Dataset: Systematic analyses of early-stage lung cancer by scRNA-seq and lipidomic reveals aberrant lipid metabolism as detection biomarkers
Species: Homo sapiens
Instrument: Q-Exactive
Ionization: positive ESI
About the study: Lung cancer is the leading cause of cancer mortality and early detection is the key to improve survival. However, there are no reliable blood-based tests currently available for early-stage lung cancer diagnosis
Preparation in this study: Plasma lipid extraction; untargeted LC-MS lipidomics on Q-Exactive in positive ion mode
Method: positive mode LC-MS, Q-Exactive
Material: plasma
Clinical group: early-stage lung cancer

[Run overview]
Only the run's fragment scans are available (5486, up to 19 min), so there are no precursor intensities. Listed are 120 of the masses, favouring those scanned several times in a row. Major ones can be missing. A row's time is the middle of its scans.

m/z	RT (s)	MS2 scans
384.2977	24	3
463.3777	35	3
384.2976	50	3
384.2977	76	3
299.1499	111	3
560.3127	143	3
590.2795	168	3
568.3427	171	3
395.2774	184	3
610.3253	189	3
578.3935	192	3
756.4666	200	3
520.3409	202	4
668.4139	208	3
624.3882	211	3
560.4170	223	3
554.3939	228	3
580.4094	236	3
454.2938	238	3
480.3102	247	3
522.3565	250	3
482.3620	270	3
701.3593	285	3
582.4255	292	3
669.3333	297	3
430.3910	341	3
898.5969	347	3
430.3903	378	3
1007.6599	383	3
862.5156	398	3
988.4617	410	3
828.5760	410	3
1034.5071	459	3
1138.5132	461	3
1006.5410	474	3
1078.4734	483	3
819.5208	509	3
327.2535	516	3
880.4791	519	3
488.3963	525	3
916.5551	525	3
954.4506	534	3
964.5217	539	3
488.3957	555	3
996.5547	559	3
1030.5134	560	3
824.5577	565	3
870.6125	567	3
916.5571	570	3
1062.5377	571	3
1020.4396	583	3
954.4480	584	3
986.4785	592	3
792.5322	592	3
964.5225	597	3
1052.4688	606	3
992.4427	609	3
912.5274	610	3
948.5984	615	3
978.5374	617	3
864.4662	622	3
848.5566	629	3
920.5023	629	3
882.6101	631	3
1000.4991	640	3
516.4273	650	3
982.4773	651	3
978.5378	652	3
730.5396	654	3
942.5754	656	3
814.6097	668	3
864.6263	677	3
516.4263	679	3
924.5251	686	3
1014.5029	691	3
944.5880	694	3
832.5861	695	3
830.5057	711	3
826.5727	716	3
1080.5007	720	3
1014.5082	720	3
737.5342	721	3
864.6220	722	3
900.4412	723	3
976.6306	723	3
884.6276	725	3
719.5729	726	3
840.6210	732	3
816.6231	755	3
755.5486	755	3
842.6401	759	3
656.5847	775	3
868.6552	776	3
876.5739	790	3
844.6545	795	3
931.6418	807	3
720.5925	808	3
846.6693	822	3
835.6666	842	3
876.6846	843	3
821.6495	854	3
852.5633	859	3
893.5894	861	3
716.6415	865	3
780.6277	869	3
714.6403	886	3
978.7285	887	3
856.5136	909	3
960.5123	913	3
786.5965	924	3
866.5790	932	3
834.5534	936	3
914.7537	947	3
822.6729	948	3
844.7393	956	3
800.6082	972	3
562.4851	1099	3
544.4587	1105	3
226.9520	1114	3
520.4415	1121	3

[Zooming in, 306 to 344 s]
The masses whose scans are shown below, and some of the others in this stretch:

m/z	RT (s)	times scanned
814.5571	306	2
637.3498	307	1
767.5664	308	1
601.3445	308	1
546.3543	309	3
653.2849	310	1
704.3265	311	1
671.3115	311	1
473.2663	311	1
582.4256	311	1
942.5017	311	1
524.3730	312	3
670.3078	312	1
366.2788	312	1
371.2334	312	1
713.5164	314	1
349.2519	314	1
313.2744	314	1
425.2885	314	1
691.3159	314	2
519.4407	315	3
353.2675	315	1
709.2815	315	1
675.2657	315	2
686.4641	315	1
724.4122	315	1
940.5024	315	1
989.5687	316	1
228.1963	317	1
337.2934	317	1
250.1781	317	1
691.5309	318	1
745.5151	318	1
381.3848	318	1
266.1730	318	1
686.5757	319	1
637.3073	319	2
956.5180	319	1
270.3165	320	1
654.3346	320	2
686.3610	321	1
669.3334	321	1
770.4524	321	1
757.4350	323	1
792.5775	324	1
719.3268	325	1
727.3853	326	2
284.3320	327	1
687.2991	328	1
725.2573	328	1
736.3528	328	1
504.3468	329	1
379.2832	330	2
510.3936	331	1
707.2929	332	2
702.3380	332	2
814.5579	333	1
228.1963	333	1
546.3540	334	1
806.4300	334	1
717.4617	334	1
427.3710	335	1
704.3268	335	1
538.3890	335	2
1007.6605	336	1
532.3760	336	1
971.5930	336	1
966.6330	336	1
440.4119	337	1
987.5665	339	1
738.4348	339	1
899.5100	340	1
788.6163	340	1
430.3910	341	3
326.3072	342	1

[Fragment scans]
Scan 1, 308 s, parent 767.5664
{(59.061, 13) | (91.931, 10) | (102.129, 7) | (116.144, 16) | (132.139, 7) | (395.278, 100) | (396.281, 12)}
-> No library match. Formula: undetermined. By mass alone: 132.139 C7H18NO+, 116.144 C7H18N+, 102.129 C6H16N+, 59.061 C2H7N2+.

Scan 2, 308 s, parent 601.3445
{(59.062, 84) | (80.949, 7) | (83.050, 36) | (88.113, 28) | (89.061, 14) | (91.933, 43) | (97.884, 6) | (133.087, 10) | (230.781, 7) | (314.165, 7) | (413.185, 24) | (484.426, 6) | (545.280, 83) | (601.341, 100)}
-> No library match. Formula: undetermined. By mass alone: 89.061 C4H9O2+, 88.113 C5H14N+, 59.062 C2H7N2+.

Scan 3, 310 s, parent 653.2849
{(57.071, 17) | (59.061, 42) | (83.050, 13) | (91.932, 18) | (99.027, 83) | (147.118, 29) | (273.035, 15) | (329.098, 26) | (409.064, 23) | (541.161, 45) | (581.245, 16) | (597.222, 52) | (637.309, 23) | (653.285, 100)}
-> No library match. Formula: undetermined. By mass alone: 147.118 C11H15+, 59.061 C2H7N2+, 57.071 C4H9+.

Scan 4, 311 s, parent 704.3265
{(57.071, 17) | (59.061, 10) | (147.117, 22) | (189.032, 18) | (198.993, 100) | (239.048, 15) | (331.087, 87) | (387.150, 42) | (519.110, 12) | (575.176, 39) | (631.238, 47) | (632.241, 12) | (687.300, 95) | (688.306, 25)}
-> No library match. Formula: undetermined. Losses from the precursor: NH3 to 687.300. By mass alone: 147.117 C11H15+, 59.061 C2H7N2+, 57.071 C4H9+.

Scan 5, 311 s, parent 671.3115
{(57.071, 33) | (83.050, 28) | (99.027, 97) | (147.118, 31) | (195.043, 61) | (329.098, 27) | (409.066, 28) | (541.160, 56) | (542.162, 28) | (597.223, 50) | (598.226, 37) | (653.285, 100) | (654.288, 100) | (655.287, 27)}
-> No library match. Ranked ion formulas (unconfirmed): C34H47N4O8S+ 0.33. Losses from the precursor: NH3 to 654.288. By mass alone: 147.118 C11H15+, 57.071 C4H9+.

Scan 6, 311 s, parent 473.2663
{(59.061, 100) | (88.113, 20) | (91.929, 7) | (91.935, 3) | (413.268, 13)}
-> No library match. Ranked ion formulas (unconfirmed): C26H37N2O6+ 0.21. By mass alone: 88.113 C5H14N+, 59.061 C2H7N2+.

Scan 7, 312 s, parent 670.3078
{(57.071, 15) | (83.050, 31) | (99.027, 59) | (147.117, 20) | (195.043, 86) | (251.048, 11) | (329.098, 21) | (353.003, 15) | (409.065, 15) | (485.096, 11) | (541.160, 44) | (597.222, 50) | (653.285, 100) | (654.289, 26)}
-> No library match. Formula: undetermined. Losses from the precursor: NH3 to 653.285. By mass alone: 147.117 C11H15+, 57.071 C4H9+.

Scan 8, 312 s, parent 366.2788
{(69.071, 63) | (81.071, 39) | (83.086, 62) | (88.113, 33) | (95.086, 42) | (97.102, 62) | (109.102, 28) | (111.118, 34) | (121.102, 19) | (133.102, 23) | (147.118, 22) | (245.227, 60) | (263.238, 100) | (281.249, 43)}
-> The ion is C19H41ClNO3+. This ion alone may not settle the call. Confidence 0.91.
Assigned peaks:
  69.071 = C5H9+
  81.071 = C6H9+
  83.086 = C6H11+
  95.086 = C7H11+
  97.102 = C7H13+
  109.102 = C8H13+
  111.118 = C8H15+
  121.102 = C9H13+
  133.102 = C10H13+
  147.118 = C11H15+

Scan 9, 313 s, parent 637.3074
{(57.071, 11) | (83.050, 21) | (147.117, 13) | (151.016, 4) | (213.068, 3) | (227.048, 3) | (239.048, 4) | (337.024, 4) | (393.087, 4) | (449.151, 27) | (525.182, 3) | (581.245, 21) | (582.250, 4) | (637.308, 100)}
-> Tentative composition C33H51O8P2+. Confidence 0.76.
Assigned peaks:
  57.071 = C4H9+
  83.050 = C5H7O+
  147.117 = C11H15+
  151.016 = C4H8O4P+
  213.068 = C10H14O3P+
  227.048 = C10H12O4P+
  239.048 = C11H12O4P+
  393.087 = C15H23O8P2+
  449.151 = C19H31O8P2+
  525.182 = C25H35O8P2+
  581.245 = C29H43O8P2+ loss of C4H8
  637.308 = C33H51O8P2+ precursor

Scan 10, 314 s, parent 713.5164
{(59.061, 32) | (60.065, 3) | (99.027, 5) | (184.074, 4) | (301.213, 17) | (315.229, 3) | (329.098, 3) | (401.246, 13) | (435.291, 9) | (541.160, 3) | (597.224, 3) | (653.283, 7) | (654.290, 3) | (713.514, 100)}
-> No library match. Formula: undetermined. By mass alone: 59.061 C2H7N2+.

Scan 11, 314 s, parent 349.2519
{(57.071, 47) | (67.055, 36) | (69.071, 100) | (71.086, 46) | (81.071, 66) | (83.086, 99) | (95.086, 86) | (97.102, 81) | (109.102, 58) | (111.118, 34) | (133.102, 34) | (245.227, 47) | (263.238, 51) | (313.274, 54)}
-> Ion C19H38ClO3+, likely [M+H]+ of C19H37ClO3; structure open. This ion alone may not settle the call. Confidence 0.85.
Assigned peaks:
  57.071 = C4H9+
  67.055 = C5H7+
  69.071 = C5H9+
  71.086 = C5H11+
  81.071 = C6H9+
  83.086 = C6H11+
  95.086 = C7H11+
  97.102 = C7H13+
  109.102 = C8H13+
  111.118 = C8H15+
  133.102 = C10H13+
  245.227 = C18H29+
  263.238 = C18H31O+
  313.274 = C19H37O3+ loss of HCl

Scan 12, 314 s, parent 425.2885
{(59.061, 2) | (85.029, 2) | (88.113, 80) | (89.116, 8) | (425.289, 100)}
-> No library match. Formula: undetermined. By mass alone: 88.113 C5H14N+.

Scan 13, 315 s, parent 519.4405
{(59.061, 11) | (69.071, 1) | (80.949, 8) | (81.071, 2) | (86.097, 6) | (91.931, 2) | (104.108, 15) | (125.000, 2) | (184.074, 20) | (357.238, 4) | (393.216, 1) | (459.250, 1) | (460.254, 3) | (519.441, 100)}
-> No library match. Formula: undetermined. By mass alone: 104.108 C5H14NO+, 86.097 C5H12N+, 81.071 C6H9+, 69.071 C5H9+, 59.061 C2H7N2+.

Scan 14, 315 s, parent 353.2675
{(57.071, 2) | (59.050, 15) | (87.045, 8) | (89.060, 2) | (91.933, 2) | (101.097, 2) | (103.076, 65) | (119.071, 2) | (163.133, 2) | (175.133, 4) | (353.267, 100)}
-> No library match. Ranked ion formulas (unconfirmed): C21H37O4+ 0.54. If right, neutral C21H36O4, [M+H]+. Assuming C21H37O4+: assigned product ions: 175.133 C9H19O3+, 103.076 C5H11O2+, 87.045 C4H7O2+, 59.050 C3H7O+.

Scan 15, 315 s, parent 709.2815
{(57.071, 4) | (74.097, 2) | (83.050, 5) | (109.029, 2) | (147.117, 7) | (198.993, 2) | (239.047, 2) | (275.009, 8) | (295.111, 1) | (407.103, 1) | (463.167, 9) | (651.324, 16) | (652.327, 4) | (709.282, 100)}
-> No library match. Formula: undetermined. By mass alone: 147.117 C11H15+, 74.097 C4H12N+, 57.071 C4H9+.

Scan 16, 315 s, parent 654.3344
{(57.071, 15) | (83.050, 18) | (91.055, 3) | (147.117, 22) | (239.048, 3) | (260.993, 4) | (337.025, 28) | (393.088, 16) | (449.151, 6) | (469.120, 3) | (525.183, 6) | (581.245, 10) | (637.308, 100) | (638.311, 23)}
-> Tentatively CC(C)(C)c1ccc(OP2(=O)OCC3(CO2)COP(=O)(Oc2ccc(C(C)(C)C)cc2C(C)(C)C)OC3)c(C(C)(C)C)c1 (C33H50O8P2, [M+NH4]+). Confidence 0.62.
Assigned peaks:
  57.071 = C4H9+
  83.050 = C5H7O+
  147.117 = C11H15+
  260.993 = C5H11O8P2+
  393.088 = C15H23O8P2+
  449.151 = C19H31O8P2+
  525.183 = C25H35O8P2+
  581.245 = C29H43O8P2+ loss of C4H11N
  637.308 = C33H51O8P2+ loss of NH3
Ranked candidates for C33H50O8P2 [M+NH4]+:
  CC(C)(C)c1ccc(OP2(=O)OCC3(CO2)COP(=O)(Oc2ccc(C(C)(C)C)cc2C(C)(C)C)OC3)c(C(C)(C)C)c1: 0.62
  none of these: 0.38

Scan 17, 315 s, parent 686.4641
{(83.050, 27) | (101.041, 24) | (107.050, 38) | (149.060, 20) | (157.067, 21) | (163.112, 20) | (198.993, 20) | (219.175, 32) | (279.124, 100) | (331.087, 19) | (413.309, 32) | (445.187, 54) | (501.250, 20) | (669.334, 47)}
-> Ion C40H64NO8+, likely [M+NH4]+ of C40H60O8; structure open. Confidence 0.90.
Assigned peaks:
  83.050 = C5H7O+
  107.050 = C7H7O+
  149.060 = C9H9O2+
  163.112 = C11H15O+
  219.175 = C15H23O+
  279.124 = C15H19O5+
  413.309 = C27H41O3+
  445.187 = C24H29O8+
  501.250 = C28H37O8+
Ranked candidates for C40H60O8 [M+NH4]+:
  CC(C)(C)c1cc(CCC(=O)OCC2(COC(=O)CCc3cc(C(C)(C)C)c(O)c(C(C)(C)C)c3)COCOC2)cc(C(C)(C)C)c1O (in silico): 0.17
  CC(COC=O)(COC(=O)CCc1cc(C(C)(C)C)c(O)c(C(C)(C)C)c1)COC(=O)CCc1cc(C(C)(C)C)c(O)c(C(C)(C)C)c1: 0.05
  none of these: 0.78

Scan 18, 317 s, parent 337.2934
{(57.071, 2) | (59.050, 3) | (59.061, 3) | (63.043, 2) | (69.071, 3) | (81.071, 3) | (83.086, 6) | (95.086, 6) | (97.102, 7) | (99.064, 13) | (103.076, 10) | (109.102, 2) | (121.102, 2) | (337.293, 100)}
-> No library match. Formula: undetermined. By mass alone: 121.102 C9H13+, 109.102 C8H13+, 97.102 C7H13+, 95.086 C7H11+, 83.086 C6H11+, 81.071 C6H9+, 69.071 C5H9+, 59.061 C2H7N2+, 59.050 C3H7O+, 57.071 C4H9+.

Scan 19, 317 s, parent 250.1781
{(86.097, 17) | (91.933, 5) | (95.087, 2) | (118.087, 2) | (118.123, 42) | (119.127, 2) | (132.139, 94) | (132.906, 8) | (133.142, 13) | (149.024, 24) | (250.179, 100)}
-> Tentatively 13-aminotridec-8-enoic acid, NCCCCC=CCCCCCCC(=O)O or a related isomer (C13H25NO2, [M+Na]+). This ion alone may not settle the call. Confidence 0.53.
Assigned peaks:
  86.097 = C5H12N+
  118.123 = C6H16NO+
  132.139 = C7H18NO+
  250.179 = C13H25NNaO2+ precursor

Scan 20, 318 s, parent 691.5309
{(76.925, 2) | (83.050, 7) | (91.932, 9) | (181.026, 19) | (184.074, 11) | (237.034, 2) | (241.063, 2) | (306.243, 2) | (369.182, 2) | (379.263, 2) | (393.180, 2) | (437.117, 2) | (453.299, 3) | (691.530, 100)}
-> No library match. Formula: undetermined.

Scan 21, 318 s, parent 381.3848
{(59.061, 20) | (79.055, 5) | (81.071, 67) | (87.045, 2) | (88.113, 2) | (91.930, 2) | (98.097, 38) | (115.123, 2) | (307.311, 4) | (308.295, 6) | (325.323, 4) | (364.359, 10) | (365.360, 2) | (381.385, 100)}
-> Ion C24H49N2O+, likely [M+H]+ of C24H48N2O; structure open. Confidence 0.86.
Assigned peaks:
  59.061 = C2H7N2+
  79.055 = C6H7+
  81.071 = C6H9+
  98.097 = C6H12N+
  307.311 = C20H39N2+ loss of C4H10O
  308.295 = C20H38NO+ loss of C4H11N
  325.323 = C20H41N2O+ loss of C4H8
  364.359 = C24H46NO+ loss of NH3
  381.385 = C24H49N2O+ precursor

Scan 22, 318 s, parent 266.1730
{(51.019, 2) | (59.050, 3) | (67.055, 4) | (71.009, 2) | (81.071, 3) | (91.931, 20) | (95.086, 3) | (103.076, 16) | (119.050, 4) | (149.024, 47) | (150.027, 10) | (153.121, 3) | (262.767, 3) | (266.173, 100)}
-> The ion is C13H25NNaO3+. This ion alone may not settle the call.

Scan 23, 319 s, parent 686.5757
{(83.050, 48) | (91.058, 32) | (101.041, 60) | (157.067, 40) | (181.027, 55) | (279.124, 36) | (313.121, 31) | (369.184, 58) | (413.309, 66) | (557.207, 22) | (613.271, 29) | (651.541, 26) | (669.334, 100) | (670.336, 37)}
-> Fragments are those of a diacylglycerol. Mass fits DG 16:0_24:6, C43H72O5, as [M+NH4]+.
Assigned peaks:
  83.050 = C5H7O+
  279.124 = C15H19O5+
  413.309 = C27H41O3+
  651.541 = C43H71O4+ loss of H2O + NH3

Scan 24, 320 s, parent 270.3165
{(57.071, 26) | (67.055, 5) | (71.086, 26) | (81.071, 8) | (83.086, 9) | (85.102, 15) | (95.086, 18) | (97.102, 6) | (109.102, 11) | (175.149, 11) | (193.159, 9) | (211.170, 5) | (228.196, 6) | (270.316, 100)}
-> The ion is C18H40N+. Confidence 0.98.
Assigned peaks:
  57.071 = C4H9+
  71.086 = C5H11+
  83.086 = C6H11+
  85.102 = C6H13+
  97.102 = C7H13+
  270.316 = C18H40N+ precursor

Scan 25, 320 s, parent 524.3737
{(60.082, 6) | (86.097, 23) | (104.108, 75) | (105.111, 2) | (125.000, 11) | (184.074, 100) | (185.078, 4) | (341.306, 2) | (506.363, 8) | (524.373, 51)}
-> [M+H]+ of LPC 18:0, C26H54NO7P (rule-based lipid annotation).
Assigned peaks:
  60.082 = C3H10N+
  86.097 = C5H12N+
  104.108 = C5H14NO+
  125.000 = C2H6O4P+
  506.363 = C26H53NO6P+ loss of H2O
  524.373 = C26H55NO7P+ precursor

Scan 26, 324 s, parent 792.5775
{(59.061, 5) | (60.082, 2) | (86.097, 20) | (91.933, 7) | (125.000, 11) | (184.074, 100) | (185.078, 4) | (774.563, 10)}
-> Lipid PC 34:1;O2 (C42H82NO10P, [M+H]+); chains and positions are not fixed. Confidence 0.94.
Assigned peaks:
  86.097 = C5H12N+
  125.000 = C2H6O4P+

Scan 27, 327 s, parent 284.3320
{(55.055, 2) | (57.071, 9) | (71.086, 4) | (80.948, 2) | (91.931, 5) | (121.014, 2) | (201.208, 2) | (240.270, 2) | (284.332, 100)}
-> The ion is C19H42N+. Confidence 0.94.
Assigned peaks:
  55.055 = C4H7+
  57.071 = C4H9+
  71.086 = C5H11+
  240.270 = C16H34N+ loss of C3H8
  284.332 = C19H42N+ precursor

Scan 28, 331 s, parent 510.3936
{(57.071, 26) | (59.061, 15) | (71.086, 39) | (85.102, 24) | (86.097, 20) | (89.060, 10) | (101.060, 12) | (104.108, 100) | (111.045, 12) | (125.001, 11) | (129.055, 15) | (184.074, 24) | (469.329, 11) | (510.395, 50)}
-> Level 3: C26H56NO6P | [M+H]+ | LPC O-18:0 or isomer.
Assigned peaks:
  57.071 = C4H9+
  71.086 = C5H11+
  85.102 = C6H13+
  86.097 = C5H12N+
  104.108 = C5H14NO+
  125.001 = C2H6O4P+
  510.395 = C26H57NO6P+ precursor

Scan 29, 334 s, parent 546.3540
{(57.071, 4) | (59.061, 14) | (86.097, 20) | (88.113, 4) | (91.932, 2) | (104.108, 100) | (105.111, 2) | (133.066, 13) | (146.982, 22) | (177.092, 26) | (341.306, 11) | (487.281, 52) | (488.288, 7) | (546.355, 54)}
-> Tentative: LPC 18:0 (C26H54NO7P, [M+Na]+). Branching and the place of the chain on the backbone are not determined.
Assigned peaks:
  57.071 = C4H9+
  86.097 = C5H12N+
  104.108 = C5H14NO+
  146.982 = C2H5NaO4P+
  341.306 = C21H41O3+
  487.281 = C23H45NaO7P+ loss of C3H9N
  546.355 = C26H54NNaO7P+ precursor

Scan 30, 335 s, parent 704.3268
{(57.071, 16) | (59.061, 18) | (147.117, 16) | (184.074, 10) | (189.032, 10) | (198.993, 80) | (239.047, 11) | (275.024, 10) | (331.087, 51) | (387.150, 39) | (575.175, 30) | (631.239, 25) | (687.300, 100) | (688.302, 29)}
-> Level 4: C38H44F2N5O6+.
Assigned peaks:
  57.071 = C4H9+
  59.061 = C2H7N2+
  147.117 = C11H15+
  575.175 = C30H25F2N4O6+
  631.239 = C34H33F2N4O6+ loss of C4H11N
  687.300 = C38H41F2N4O6+ loss of NH3

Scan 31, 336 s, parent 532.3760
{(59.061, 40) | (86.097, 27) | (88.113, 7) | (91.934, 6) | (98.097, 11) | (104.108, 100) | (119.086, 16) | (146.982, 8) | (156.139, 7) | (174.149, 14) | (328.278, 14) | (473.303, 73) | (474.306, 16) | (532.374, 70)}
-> Appears at about the same time as scan 28, and the two masses fit one molecule, C26H56NO6P, as [M+H]+ there and [M+Na]+ here. That would make the ion C26H56NNaO6P+.
Assigned peaks:
  86.097 = C5H12N+
  88.113 = C5H14N+
  98.097 = C6H12N+
  104.108 = C5H14NO+
  119.086 = C9H11+
  146.982 = C2H5NaO4P+
  156.139 = C9H18NO+
  174.149 = C9H20NO2+
  473.303 = C23H47NaO6P+ loss of C3H9N
  532.374 = C26H56NNaO6P+ precursor

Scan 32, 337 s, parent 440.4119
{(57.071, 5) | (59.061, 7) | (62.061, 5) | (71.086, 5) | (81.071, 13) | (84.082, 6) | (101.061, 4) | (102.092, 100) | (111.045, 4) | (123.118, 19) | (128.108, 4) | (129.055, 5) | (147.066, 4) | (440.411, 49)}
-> Best formula C27H53NO3 as [M+H]+; not identified further.
Assigned peaks:
  57.071 = C4H9+
  62.061 = C2H8NO+
  71.086 = C5H11+
  81.071 = C6H9+
  84.082 = C5H10N+
  102.092 = C5H12NO+
  123.118 = C9H15+
  129.055 = C6H9O3+
  440.411 = C27H54NO3+ precursor

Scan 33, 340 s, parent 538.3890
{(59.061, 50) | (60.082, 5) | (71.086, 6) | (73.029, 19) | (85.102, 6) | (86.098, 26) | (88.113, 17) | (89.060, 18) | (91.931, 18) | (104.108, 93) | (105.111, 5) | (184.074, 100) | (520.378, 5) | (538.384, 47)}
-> [M+H]+ of LPC 19:0, C27H56NO7P (rule-based lipid annotation).
Assigned peaks:
  60.082 = C3H10N+
  71.086 = C5H11+
  73.029 = C3H5O2+
  85.102 = C6H13+
  86.098 = C5H12N+
  88.113 = C5H14N+
  104.108 = C5H14NO+
  520.378 = C27H55NO6P+ loss of H2O

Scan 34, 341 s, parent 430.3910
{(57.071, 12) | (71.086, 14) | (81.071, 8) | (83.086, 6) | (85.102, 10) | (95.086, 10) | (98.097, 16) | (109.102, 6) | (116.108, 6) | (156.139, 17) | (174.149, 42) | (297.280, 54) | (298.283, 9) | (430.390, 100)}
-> Ion C25H52NO4+, likely [M+H]+ of C25H51NO4; structure open. Confidence 0.96.
Assigned peaks:
  57.071 = C4H9+
  71.086 = C5H11+
  81.071 = C6H9+
  83.086 = C6H11+
  85.102 = C6H13+
  95.086 = C7H11+
  98.097 = C6H12N+
  109.102 = C8H13+
  116.108 = C6H14NO+
  156.139 = C9H18NO+
  174.149 = C9H20NO2+
  297.280 = C19H37O2+
  430.390 = C25H52NO4+ precursor
Ranked candidates for C25H51NO4 [M+H]+:
  CCCCCCCCCCCCCCCC(=O)OC(C)CN(CC(C)O)CC(C)O (in silico): 0.19
  none of these: 0.81

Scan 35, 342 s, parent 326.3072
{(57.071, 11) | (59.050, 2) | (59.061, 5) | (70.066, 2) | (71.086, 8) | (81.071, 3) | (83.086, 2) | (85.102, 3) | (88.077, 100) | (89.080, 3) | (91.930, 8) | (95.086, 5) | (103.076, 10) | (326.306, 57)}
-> Level 3: related to the [M+H]+ ion of Palmitoylethanolamide, CCCCCCCCCCCCCCCC(=O)NCCO, with +C2H2 (+26.0157 Da). That gives C20H39NO2 ([M+H]+). The link is tentative.
Assigned peaks:
  57.071 = C4H9+
  70.066 = C4H8N+
  71.086 = C5H11+
  81.071 = C6H9+
  83.086 = C6H11+
  85.102 = C6H13+
  88.077 = C4H10NO+
  95.086 = C7H11+
  326.306 = C20H40NO2+ precursor

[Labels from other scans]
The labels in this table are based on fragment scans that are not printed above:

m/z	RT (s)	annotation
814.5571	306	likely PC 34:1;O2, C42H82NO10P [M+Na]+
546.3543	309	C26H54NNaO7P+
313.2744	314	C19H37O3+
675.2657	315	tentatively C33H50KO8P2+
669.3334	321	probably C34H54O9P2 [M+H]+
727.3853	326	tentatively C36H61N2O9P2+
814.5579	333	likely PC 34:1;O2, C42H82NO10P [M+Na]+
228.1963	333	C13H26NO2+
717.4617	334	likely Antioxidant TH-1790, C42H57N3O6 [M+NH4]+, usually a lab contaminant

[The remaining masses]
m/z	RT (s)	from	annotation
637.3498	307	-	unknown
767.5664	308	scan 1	unknown
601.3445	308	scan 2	unknown
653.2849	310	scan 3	unknown
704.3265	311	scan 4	unknown
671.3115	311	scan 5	unknown
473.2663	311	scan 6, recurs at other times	unknown (perhaps background, or a peak's tail)
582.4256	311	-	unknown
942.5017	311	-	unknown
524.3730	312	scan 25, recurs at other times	LPC 18:0, C26H54NO7P [M+H]+ (perhaps background, or a peak's tail)
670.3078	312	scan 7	unknown
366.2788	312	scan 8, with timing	probably [M+NH4]+ of the molecule that gives 349.2519 (C19H37ClO3)
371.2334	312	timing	probably [M+Na]+ of the molecule that gives 349.2519 (C19H37ClO3)
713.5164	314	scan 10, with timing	probably [M+2Na-H]+ of the molecule that gives 686.5757 (DG 16:0_24:6)
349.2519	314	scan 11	probably C19H37ClO3 [M+H]+
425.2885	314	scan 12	unknown
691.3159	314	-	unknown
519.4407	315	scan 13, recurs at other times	unknown (perhaps background, or a peak's tail)
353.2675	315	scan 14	unknown
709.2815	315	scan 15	unknown
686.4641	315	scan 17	probably C40H60O8 [M+NH4]+
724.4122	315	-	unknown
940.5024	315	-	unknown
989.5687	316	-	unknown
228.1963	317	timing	probably [M+H]+ of the molecule that gives 250.1781 (tentatively 13-aminotridec-8-enoic acid or an isomer)
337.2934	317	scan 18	unknown
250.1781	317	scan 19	tentatively 13-aminotridec-8-enoic acid or an isomer, C13H25NO2 [M+Na]+
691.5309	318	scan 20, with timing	probably [M+Na]+ of the molecule that gives 686.5757 (DG 16:0_24:6)
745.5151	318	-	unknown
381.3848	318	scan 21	probably C24H48N2O [M+H]+
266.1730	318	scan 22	probably C13H25NNaO3+
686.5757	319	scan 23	DG 16:0_24:6, C43H72O5 [M+NH4]+
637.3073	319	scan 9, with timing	probably [M+H]+ of the molecule that gives 654.3346 (C33H50O8P2), usually a lab contaminant
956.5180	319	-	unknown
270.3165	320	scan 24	C18H40N+
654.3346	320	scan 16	tentatively CC(C)(C)c1ccc(OP2(=O)OCC3(CO2)COP(=O)(Oc2ccc(C(C)(C)C)cc2C(C)(C)C)OC3)c(C(C)(C)C)c1, C33H50O8P2 [M+NH4]+, usually a lab contaminant
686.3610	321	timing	probably [M+NH4]+ of the molecule that gives 669.3334 (C34H54O9P2)
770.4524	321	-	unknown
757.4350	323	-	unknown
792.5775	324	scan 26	PC 34:1;O2, C42H82NO10P [M+H]+
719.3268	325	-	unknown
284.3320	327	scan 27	C19H42N+
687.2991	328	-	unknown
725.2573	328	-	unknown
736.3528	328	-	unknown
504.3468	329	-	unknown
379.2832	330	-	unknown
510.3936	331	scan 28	tentatively LPC O-18:0 or an isomer, C26H56NO6P [M+H]+
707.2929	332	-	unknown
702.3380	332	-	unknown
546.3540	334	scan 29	tentatively LPC 18:0 or an isomer, C26H54NO7P [M+Na]+
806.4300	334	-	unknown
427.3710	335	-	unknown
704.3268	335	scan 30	C38H44F2N5O6+
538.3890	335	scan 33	LPC 19:0, C27H56NO7P [M+H]+
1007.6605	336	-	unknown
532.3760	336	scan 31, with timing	probably [M+Na]+ of the molecule that gives 510.3936 (tentatively LPC O-18:0 or an isomer)
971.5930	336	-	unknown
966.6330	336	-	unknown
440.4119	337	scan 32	probably C27H53NO3 [M+H]+
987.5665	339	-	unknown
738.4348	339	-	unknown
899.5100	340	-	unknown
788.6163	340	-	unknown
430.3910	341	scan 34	probably C25H51NO4 [M+H]+
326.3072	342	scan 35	probably C20H39NO2 [M+H]+

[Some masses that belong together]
- At 314 s, 3 masses probably come from one molecule, C19H37ClO3: 349.2519 [M+H]+, 371.2334 [M+Na]+ and 366.2788 [M+NH4]+.
- At 317 s, 2 masses probably come from one molecule, tentatively 13-aminotridec-8-enoic acid or an isomer (C13H25NO2): 250.1781 [M+Na]+ and 228.1963 [M+H]+.
- At 319 s, 3 masses probably come from one molecule, DG 16:0_24:6 (C43H72O5): 686.5757 [M+NH4]+, 691.5309 [M+Na]+ and 713.5164 [M+2Na-H]+.
- At 320 s, 2 masses probably come from one molecule, tentatively CC(C)(C)c1ccc(OP2(=O)OCC3(CO2)COP(=O)(Oc2ccc(C(C)(C)C)cc2C(C)(C)C)OC3)c(C(C)(C)C)c1 (C33H50O8P2), usually a lab contaminant: 654.3346 [M+NH4]+ and 637.3073 [M+H]+.
- At 321 s, 2 masses probably come from one molecule, C34H54O9P2: 669.3334 [M+H]+ and 686.3610 [M+NH4]+.
- At 331 s, 2 masses probably come from one molecule, tentatively LPC O-18:0 or an isomer (C26H56NO6P): 510.3936 [M+H]+ and 532.3760 [M+Na]+.